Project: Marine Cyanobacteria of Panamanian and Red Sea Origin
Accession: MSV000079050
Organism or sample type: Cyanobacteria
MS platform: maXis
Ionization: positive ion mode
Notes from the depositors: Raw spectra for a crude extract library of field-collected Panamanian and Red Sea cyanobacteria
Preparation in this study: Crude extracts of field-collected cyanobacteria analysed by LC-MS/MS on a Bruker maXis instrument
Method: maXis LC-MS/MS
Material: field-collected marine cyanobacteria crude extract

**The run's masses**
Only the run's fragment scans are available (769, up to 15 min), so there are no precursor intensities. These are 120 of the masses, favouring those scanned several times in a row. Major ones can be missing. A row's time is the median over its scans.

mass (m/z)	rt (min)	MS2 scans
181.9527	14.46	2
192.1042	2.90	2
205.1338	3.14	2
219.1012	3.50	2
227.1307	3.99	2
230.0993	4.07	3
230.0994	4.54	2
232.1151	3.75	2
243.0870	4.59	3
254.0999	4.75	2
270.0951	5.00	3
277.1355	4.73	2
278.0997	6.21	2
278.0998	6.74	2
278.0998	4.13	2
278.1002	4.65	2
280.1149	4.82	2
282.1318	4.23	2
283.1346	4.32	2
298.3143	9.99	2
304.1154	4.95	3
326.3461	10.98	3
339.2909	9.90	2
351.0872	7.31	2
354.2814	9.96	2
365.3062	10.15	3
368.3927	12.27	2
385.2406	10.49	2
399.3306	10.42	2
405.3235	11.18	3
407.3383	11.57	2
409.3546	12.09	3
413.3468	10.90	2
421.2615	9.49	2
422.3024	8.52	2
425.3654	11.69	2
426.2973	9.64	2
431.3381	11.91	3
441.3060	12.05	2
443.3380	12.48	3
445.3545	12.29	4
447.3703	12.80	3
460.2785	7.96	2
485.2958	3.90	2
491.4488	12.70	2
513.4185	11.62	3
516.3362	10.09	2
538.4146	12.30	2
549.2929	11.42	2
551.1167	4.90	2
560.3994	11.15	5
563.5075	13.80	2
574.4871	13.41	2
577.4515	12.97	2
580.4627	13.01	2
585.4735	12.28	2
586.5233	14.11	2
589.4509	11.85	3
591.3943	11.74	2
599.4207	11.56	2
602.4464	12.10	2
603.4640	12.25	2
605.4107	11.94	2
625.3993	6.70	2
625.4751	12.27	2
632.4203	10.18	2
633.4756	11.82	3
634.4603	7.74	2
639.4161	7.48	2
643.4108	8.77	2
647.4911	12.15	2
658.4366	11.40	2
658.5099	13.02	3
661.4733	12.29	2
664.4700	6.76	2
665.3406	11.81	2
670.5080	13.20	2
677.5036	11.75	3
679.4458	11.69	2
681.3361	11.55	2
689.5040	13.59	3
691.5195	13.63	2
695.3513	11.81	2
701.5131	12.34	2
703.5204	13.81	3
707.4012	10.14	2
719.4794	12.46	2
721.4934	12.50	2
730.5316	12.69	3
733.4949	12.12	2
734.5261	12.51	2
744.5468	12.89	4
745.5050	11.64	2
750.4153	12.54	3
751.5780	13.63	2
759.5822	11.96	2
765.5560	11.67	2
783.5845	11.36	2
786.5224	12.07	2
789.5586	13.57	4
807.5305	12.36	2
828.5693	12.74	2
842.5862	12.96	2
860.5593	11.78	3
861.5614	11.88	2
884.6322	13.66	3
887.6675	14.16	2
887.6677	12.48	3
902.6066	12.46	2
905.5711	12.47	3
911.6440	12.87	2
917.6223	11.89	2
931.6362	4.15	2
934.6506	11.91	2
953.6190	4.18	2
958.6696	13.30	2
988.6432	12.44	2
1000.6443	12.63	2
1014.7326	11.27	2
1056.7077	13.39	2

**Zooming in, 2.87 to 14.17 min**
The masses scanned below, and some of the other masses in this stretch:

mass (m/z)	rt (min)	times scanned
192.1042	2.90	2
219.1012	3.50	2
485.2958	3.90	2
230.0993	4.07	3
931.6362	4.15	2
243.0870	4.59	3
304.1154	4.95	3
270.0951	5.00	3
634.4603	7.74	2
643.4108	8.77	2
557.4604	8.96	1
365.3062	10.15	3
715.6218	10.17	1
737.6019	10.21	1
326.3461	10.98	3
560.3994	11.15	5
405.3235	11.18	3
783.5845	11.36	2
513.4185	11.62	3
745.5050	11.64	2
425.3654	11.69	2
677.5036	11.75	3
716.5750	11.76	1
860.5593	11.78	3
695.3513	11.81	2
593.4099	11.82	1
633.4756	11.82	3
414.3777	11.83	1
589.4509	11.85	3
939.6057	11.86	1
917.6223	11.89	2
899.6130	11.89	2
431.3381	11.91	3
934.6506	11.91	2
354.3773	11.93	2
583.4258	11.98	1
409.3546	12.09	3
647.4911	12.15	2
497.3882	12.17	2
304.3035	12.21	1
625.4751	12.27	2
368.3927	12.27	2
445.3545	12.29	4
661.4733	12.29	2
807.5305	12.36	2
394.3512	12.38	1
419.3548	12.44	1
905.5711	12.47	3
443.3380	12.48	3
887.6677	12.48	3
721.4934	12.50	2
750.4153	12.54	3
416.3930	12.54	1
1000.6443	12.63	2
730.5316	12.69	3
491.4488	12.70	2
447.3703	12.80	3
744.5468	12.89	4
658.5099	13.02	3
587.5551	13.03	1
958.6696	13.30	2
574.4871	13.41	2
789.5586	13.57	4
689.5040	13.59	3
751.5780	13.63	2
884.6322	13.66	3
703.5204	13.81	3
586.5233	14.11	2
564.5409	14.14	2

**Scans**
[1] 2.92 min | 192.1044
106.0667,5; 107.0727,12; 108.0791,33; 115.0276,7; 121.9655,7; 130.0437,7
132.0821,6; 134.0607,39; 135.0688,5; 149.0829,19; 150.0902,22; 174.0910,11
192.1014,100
Assigned ions: 174.0910 C11H12NO+, 150.0902 C9H12NO+, 134.0607 C8H8NO+, 132.0821 C9H10N+, 108.0791 C7H10N+, 106.0667 C7H8N+. Ion formula C11H14NO2+; adduct and structure open. (p = 1.00) Class: Pyridines and derivatives.

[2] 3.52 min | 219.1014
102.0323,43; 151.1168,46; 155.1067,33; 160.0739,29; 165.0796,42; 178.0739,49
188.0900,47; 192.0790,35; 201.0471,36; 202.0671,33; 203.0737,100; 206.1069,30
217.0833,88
Tentative composition C11H16NaO3+. This ion alone may not settle the call.

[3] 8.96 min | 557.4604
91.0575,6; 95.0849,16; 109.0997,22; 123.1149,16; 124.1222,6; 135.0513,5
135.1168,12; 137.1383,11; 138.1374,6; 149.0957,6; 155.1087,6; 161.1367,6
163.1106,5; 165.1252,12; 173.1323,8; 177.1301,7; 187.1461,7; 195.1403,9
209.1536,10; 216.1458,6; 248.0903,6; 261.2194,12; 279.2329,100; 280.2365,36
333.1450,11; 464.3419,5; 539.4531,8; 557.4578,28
Assigned ions: 279.2329 C18H31O2+, 261.2194 C18H29O+, 209.1536 C13H21O2+, 135.1168 C10H15+, 109.0997 C8H13+, 95.0849 C7H11+. Ion formula C36H61O4+; adduct and structure open. (p = 1.00)

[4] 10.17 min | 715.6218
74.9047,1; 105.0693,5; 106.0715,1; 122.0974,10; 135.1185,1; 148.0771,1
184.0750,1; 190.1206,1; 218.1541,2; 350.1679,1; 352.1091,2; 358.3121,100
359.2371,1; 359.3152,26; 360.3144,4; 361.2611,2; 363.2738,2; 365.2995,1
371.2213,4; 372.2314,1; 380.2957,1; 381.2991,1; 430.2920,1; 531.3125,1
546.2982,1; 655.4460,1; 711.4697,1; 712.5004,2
Assigned product ions: 358.3121 C24H40NO+, 122.0974 C8H12N+, 105.0693 C8H9+. Ion formula C48H79N2O2+; adduct and structure open. (p = 0.99)

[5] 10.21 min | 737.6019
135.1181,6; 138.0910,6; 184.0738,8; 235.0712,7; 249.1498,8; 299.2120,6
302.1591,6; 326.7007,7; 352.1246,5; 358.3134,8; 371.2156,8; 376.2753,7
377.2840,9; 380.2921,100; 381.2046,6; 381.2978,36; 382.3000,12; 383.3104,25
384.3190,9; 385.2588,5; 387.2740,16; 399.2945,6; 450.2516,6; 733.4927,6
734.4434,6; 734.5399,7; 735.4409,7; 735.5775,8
Ion formula C48H78N2NaO2+; adduct and structure open. This ion alone may not settle the call. (p = 0.91)

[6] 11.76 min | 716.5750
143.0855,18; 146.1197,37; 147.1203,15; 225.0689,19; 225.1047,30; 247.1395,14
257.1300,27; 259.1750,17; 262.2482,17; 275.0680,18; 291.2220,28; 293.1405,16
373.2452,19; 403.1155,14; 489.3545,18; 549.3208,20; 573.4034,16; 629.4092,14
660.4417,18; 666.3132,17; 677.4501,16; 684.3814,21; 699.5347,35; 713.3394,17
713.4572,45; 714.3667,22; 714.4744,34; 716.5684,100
Tentative composition C40H78NO9+. This scan alone may not settle the call.

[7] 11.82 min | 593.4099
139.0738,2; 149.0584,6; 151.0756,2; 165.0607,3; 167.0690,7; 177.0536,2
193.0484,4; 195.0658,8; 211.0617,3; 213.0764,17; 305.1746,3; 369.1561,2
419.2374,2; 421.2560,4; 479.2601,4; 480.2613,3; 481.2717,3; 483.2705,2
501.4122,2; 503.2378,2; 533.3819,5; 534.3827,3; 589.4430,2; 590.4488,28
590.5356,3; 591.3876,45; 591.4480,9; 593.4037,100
Assigned ions: 479.2601 C24H40NaO8+, 213.0764 C10H13O5+, 195.0658 C10H11O4+. Tentative composition C32H58NaO8+.

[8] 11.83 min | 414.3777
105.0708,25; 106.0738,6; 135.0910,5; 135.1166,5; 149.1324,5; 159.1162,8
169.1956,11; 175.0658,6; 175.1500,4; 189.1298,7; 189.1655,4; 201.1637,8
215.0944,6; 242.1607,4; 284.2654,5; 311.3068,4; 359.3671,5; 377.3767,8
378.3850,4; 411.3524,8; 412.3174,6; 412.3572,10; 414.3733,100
Tentative composition C28H48NO+. This scan alone may not settle the call.

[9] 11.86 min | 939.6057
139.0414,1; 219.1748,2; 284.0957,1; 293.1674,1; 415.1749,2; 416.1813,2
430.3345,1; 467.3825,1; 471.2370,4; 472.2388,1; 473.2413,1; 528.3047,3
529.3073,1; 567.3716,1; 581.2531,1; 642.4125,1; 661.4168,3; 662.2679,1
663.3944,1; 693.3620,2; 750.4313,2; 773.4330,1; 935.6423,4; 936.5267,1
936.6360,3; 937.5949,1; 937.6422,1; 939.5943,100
Ion C56H84NaO10+, likely [M+Na]+ of C56H84O10; structure open. This scan alone may not settle the call. (p = 0.70).
Ranked candidates for C56H84O10 [M+Na]+:
  CC(C)(C)c1cc(CCC(=O)OCC(CO)(COC(=O)CCc2cc(C(C)(C)C)c(O)c(C(C)(C)C)c2)COC(=O)CCc2cc(C(C)(C)C)c(O)c(C(C)(C)C)c2)cc(C(C)(C)C)c1O 27%
  COCC(COC(=O)CCc1cc(C(C)C)c(O)c(C(C)(C)C)c1)(COC(=O)CCc1cc(C(C)(C)C)c(O)c(C(C)(C)C)c1)COC(=O)CCc1cc(C(C)(C)C)c(O)c(C(C)(C)C)c1 5%
  something else 68%

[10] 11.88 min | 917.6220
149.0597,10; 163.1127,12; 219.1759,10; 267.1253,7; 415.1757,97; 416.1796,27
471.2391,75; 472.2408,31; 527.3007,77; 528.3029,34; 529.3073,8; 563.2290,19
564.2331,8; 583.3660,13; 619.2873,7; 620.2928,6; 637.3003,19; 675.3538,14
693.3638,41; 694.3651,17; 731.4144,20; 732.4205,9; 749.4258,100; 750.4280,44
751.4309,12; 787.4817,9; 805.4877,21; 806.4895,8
Appears at about the same time as scan 9, and the two masses fit one molecule, C56H84O10, as [M+Na]+ there and [M+H]+ here. Assigned product ions: 805.4877 C48H69O10+, 749.4258 C44H61O10+, 693.3638 C40H53O10+, 527.3007 C31H43O7+, 471.2391 C27H35O7+, 415.1757 C23H27O7+. Tentatively CC(C)(C)c1cc(CCC(=O)OCC(CO)(COC(=O)CCc2cc(C(C)(C)C)c(O)c(C(C)(C)C)c2)COC(=O)CCc2cc(C(C)(C)C)c(O)c(C(C)(C)C)c2)cc(C(C)(C)C)c1O (C56H84O10, [M+H]+). (p = 0.66).
Ranked candidates for C56H84O10 [M+H]+:
  CC(C)(C)c1cc(CCC(=O)OCC(CO)(COC(=O)CCc2cc(C(C)(C)C)c(O)c(C(C)(C)C)c2)COC(=O)CCc2cc(C(C)(C)C)c(O)c(C(C)(C)C)c2)cc(C(C)(C)C)c1O 66%
  something else 34%

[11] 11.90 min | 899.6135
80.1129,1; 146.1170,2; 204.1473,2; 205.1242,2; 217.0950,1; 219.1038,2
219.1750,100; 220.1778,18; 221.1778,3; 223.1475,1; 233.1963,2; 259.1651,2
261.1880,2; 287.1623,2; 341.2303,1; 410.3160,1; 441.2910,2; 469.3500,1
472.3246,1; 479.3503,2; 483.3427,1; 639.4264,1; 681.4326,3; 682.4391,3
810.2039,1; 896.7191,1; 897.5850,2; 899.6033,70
Tentative composition C56H83O9+. (p = 0.67).
Ranked candidates for C56H84O10 [M+H-H2O]+:
  CC(C)(C)c1cc(CCC(=O)OCC(CO)(COC(=O)CCc2cc(C(C)(C)C)c(O)c(C(C)(C)C)c2)COC(=O)CCc2cc(C(C)(C)C)c(O)c(C(C)(C)C)c2)cc(C(C)(C)C)c1O 32%
  something else 68%

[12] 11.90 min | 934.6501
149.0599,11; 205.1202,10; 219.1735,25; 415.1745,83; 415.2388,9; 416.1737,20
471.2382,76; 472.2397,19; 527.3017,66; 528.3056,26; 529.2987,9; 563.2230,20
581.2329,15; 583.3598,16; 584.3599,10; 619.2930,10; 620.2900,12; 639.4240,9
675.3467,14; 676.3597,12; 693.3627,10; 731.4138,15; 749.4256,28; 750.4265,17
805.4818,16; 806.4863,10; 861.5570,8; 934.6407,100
Elutes with scan 10, and together they fit one molecule, C56H84O10, as [M+H]+ there and [M+NH4]+ here. The ion is then C56H88NO10+.

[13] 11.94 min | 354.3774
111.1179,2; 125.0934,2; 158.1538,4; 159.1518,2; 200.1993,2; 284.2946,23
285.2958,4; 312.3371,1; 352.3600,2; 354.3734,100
Fragment formulas: 284.2946 C18H38NO+, 158.1538 C9H20NO+, 111.1179 C8H15+. Ion C23H48NO+, likely [M+H]+ of C23H47NO; structure open. (p = 0.91).
Ranked candidates for C23H47NO [M+H]+:
  amylamine-C18:0, CCCCCCCCCCCCCCCCCC(=O)NCCCCC 9%
  CCCCCCCCCCCCCCCCCC(=O)NCC(C)CC (in silico) 4%
  N-(3-methylbutyl)octadecanamide, CCCCCCCCCCCCCCCCCC(=O)NCCC(C)C 3%
  something else 84%

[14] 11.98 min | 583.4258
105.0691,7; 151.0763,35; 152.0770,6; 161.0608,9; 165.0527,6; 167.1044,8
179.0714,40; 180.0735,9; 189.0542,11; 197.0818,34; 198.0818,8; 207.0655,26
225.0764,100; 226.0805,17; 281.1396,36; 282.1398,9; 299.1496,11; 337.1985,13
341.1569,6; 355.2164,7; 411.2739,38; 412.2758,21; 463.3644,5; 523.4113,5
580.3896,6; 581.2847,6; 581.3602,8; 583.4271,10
Tentative composition C33H59O8+. This ion alone may not settle the call. (p = 0.68)

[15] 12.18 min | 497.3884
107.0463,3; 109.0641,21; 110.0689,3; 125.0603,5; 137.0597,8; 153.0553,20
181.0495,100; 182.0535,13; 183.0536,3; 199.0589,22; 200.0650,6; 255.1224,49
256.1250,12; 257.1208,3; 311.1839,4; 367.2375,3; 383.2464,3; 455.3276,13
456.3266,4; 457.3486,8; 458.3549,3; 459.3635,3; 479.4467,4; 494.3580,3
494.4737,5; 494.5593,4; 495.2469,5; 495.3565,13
Fragment formulas: 255.1224 C13H19O5+, 199.0589 C9H11O5+, 181.0495 C9H9O4+, 153.0553 C8H9O3+, 137.0597 C8H9O2+, 109.0641 C7H9O+. Ion C29H53O6+, likely [M+H]+ of C29H52O6; structure open. (p = 0.78)

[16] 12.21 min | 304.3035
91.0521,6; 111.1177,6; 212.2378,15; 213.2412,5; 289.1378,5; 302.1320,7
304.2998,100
Fragment formulas: 212.2378 C14H30N+, 111.1177 C8H15+. Tentatively Benzododecinium, CCCCCCCCCCCC[N+](C)(C)Cc1ccccc1 or a related isomer (C21H38N, [M]+).

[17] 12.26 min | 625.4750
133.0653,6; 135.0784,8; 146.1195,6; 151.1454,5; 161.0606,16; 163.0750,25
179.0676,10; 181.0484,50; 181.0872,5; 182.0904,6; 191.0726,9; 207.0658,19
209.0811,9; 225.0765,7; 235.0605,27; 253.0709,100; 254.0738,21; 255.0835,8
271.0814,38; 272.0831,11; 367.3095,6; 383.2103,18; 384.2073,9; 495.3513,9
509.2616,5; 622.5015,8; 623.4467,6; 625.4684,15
Assigned ions: 271.0814 C12H15O7+, 253.0709 C12H13O6+, 235.0605 C12H11O5+, 181.0484 C9H9O4+. Tentative composition C36H65O8+. (p = 0.59)

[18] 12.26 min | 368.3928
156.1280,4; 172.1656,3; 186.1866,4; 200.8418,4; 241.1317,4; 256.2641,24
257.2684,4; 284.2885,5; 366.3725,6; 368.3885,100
Assigned product ions: 256.2641 C16H34NO+, 186.1866 C11H24NO+. Ion C24H50NO+, likely [M+H]+ of C24H49NO; structure open.

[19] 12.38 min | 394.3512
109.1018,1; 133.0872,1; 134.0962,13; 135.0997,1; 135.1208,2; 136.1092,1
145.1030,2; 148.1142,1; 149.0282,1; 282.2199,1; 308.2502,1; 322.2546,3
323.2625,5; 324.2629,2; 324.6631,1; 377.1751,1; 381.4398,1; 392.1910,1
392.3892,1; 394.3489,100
Tentatively DODPA, CC(C)(C)CC(C)(C)c1ccc(Nc2ccc(C(C)(C)CC(C)(C)C)cc2)cc1 (C28H43N, [M+H]+). (p = 0.58). Class: Benzene and substituted derivatives. This scan alone may not settle the call.
Ranked candidates for C28H43N [M+H]+:
  DODPA, CC(C)(C)CC(C)(C)c1ccc(Nc2ccc(C(C)(C)CC(C)(C)C)cc2)cc1 58%
  CCCCCC(C)(C)c1ccc(Nc2ccc(C(C)(C)CCCCC)cc2)cc1 10%
  CCC(C)(C)C(C)(C)c1ccc(Nc2ccc(C(C)(C)C(C)(C)CC)cc2)cc1 3%
  something else 29%

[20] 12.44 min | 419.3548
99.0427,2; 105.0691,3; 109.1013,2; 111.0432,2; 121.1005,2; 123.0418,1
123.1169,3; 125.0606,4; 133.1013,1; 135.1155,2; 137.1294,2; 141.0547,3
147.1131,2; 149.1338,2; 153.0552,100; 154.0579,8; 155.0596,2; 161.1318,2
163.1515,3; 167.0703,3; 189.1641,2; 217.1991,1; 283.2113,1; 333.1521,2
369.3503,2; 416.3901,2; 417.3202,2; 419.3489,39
Assigned product ions: 153.0552 C8H9O3+, 125.0606 C7H9O2+. Ion C27H47O3+, likely [M+H]+ of C27H46O3; structure open. (p = 0.87).
Ranked candidates for C27H46O3 [M+H]+:
  CCCCCCCCCCCCCCCCCCCCC1=CC(=O)C=C(OC)C1=O (in silico) 8%
  COc1c(O)cc(O)cc1CCC(C)CCCC(C)CCCC(C)CCC=C(C)C 4%
  something else 88%

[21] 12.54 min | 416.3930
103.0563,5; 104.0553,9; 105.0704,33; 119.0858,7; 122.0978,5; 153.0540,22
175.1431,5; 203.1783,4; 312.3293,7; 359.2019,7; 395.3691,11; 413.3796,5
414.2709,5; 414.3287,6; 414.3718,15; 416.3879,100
Fragments: 312.3293 C20H42NO+, 105.0704 C8H9+. Ion C28H50NO+, likely [M+H]+ of C28H49NO; structure open.

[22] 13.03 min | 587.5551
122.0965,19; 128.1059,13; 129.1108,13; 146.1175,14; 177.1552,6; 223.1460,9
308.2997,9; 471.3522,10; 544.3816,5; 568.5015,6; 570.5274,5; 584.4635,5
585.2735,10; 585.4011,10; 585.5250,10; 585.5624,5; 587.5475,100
Precursor loses NH3 to 570.5274. Tentative composition C36H72N2NaO2+. This ion alone may not settle the call.

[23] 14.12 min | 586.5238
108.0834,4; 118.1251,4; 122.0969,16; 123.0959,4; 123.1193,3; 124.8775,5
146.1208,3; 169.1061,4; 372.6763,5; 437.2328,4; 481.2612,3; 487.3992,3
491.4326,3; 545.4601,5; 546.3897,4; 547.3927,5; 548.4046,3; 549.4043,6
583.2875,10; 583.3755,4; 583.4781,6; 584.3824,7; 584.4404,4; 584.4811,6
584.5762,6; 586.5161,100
Ion formula C36H69NNaO3+; adduct and structure open. This ion alone may not settle the call.

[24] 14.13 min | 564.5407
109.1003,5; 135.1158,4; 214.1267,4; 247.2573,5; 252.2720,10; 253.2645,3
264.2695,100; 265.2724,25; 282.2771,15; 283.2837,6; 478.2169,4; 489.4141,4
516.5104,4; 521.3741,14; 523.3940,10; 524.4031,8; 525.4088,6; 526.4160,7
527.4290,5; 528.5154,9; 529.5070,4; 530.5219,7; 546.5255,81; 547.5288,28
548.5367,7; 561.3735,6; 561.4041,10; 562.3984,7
Precursor loses H2O to 546.5255. Assigned ions: 546.5255 C36H68NO2+, 264.2695 C18H34N+. Ion C36H70NO3+, likely [M+H]+ of C36H69NO3; structure open. (p = 0.88) Class: Sphingolipids.

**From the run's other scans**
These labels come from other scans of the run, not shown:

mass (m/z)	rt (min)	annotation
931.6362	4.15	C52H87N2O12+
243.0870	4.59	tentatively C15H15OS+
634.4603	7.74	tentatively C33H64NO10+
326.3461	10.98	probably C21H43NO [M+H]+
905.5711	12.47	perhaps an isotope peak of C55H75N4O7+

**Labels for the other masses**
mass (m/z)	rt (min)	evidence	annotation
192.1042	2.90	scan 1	C11H14NO2+
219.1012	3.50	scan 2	tentatively C11H16NaO3+
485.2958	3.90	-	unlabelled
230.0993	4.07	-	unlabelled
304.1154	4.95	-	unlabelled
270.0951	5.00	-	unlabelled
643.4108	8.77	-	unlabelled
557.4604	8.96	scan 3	C36H61O4+
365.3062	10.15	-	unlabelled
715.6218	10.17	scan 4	C48H79N2O2+
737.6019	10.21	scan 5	probably C48H78N2NaO2+
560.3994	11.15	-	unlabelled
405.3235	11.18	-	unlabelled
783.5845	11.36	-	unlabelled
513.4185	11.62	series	likely a PEG-type polymer or detergent, one of a series 44.026 Da apart in neutral mass
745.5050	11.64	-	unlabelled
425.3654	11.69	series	likely a PEG-type polymer or detergent, one of a series 44.026 Da apart in neutral mass
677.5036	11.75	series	likely a PEG-type polymer or detergent, one of a series 44.026 Da apart in neutral mass
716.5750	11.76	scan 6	tentatively C40H78NO9+
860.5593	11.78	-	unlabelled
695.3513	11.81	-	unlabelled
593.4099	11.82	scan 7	tentatively C32H58NaO8+
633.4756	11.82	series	likely a PEG-type polymer or detergent, one of a series 44.026 Da apart in neutral mass
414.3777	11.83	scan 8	tentatively C28H48NO+
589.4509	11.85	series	likely a PEG-type polymer or detergent, one of a series 44.026 Da apart in neutral mass
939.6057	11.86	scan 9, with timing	probably [M+Na]+ of the molecule that gives 917.6223 (C56H84O10), usually a lab contaminant
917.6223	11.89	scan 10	tentatively CC(C)(C)c1cc(CCC(=O)OCC(CO)(COC(=O)CCc2cc(C(C)(C)C)c(O)c(C(C)(C)C)c2)COC(=O)CCc2cc(C(C)(C)C)c(O)c(C(C)(C)C)c2)cc(C(C)(C)C)c1O, C56H84O10 [M+H]+, usually a lab contaminant
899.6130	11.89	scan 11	tentatively C56H83O9+
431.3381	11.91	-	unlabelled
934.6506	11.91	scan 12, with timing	probably [M+NH4]+ of the molecule that gives 917.6223 (C56H84O10), usually a lab contaminant
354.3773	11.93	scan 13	probably C23H47NO [M+H]+
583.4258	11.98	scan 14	tentatively C33H59O8+
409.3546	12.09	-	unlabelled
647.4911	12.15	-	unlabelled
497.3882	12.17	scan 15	probably C29H52O6 [M+H]+
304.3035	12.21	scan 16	tentatively Benzododecinium or an isomer, C21H38N [M]+, usually a lab contaminant
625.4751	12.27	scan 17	tentatively C36H65O8+
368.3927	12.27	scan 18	probably C24H49NO [M+H]+
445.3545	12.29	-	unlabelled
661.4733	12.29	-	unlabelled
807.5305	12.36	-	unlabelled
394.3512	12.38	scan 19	tentatively DODPA, C28H43N [M+H]+, usually a lab contaminant
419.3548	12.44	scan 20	probably C27H46O3 [M+H]+
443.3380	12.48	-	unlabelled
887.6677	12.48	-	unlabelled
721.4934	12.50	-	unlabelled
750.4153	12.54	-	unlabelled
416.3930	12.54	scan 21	probably C28H49NO [M+H]+
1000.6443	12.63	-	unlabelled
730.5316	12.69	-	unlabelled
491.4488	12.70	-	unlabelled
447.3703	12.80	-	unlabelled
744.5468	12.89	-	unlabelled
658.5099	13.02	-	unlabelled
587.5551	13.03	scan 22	tentatively C36H72N2NaO2+
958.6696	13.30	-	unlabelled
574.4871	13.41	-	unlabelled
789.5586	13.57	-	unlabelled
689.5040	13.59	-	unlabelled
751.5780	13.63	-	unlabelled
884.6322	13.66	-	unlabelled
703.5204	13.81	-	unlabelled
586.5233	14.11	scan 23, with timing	probably [M+Na]+ of the molecule that gives 564.5409 (C36H69NO3)
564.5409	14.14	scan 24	probably C36H69NO3 [M+H]+

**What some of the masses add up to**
- At 11.89 min, 3 masses probably come from one molecule, tentatively CC(C)(C)c1cc(CCC(=O)OCC(CO)(COC(=O)CCc2cc(C(C)(C)C)c(O)c(C(C)(C)C)c2)COC(=O)CCc2cc(C(C)(C)C)c(O)c(C(C)(C)C)c2)cc(C(C)(C)C)c1O (C56H84O10), usually a lab contaminant: 917.6223 [M+H]+, 939.6057 [M+Na]+ and 934.6506 [M+NH4]+.
- At 14.14 min, 2 masses probably come from one molecule, C36H69NO3: 564.5409 [M+H]+ and 586.5233 [M+Na]+.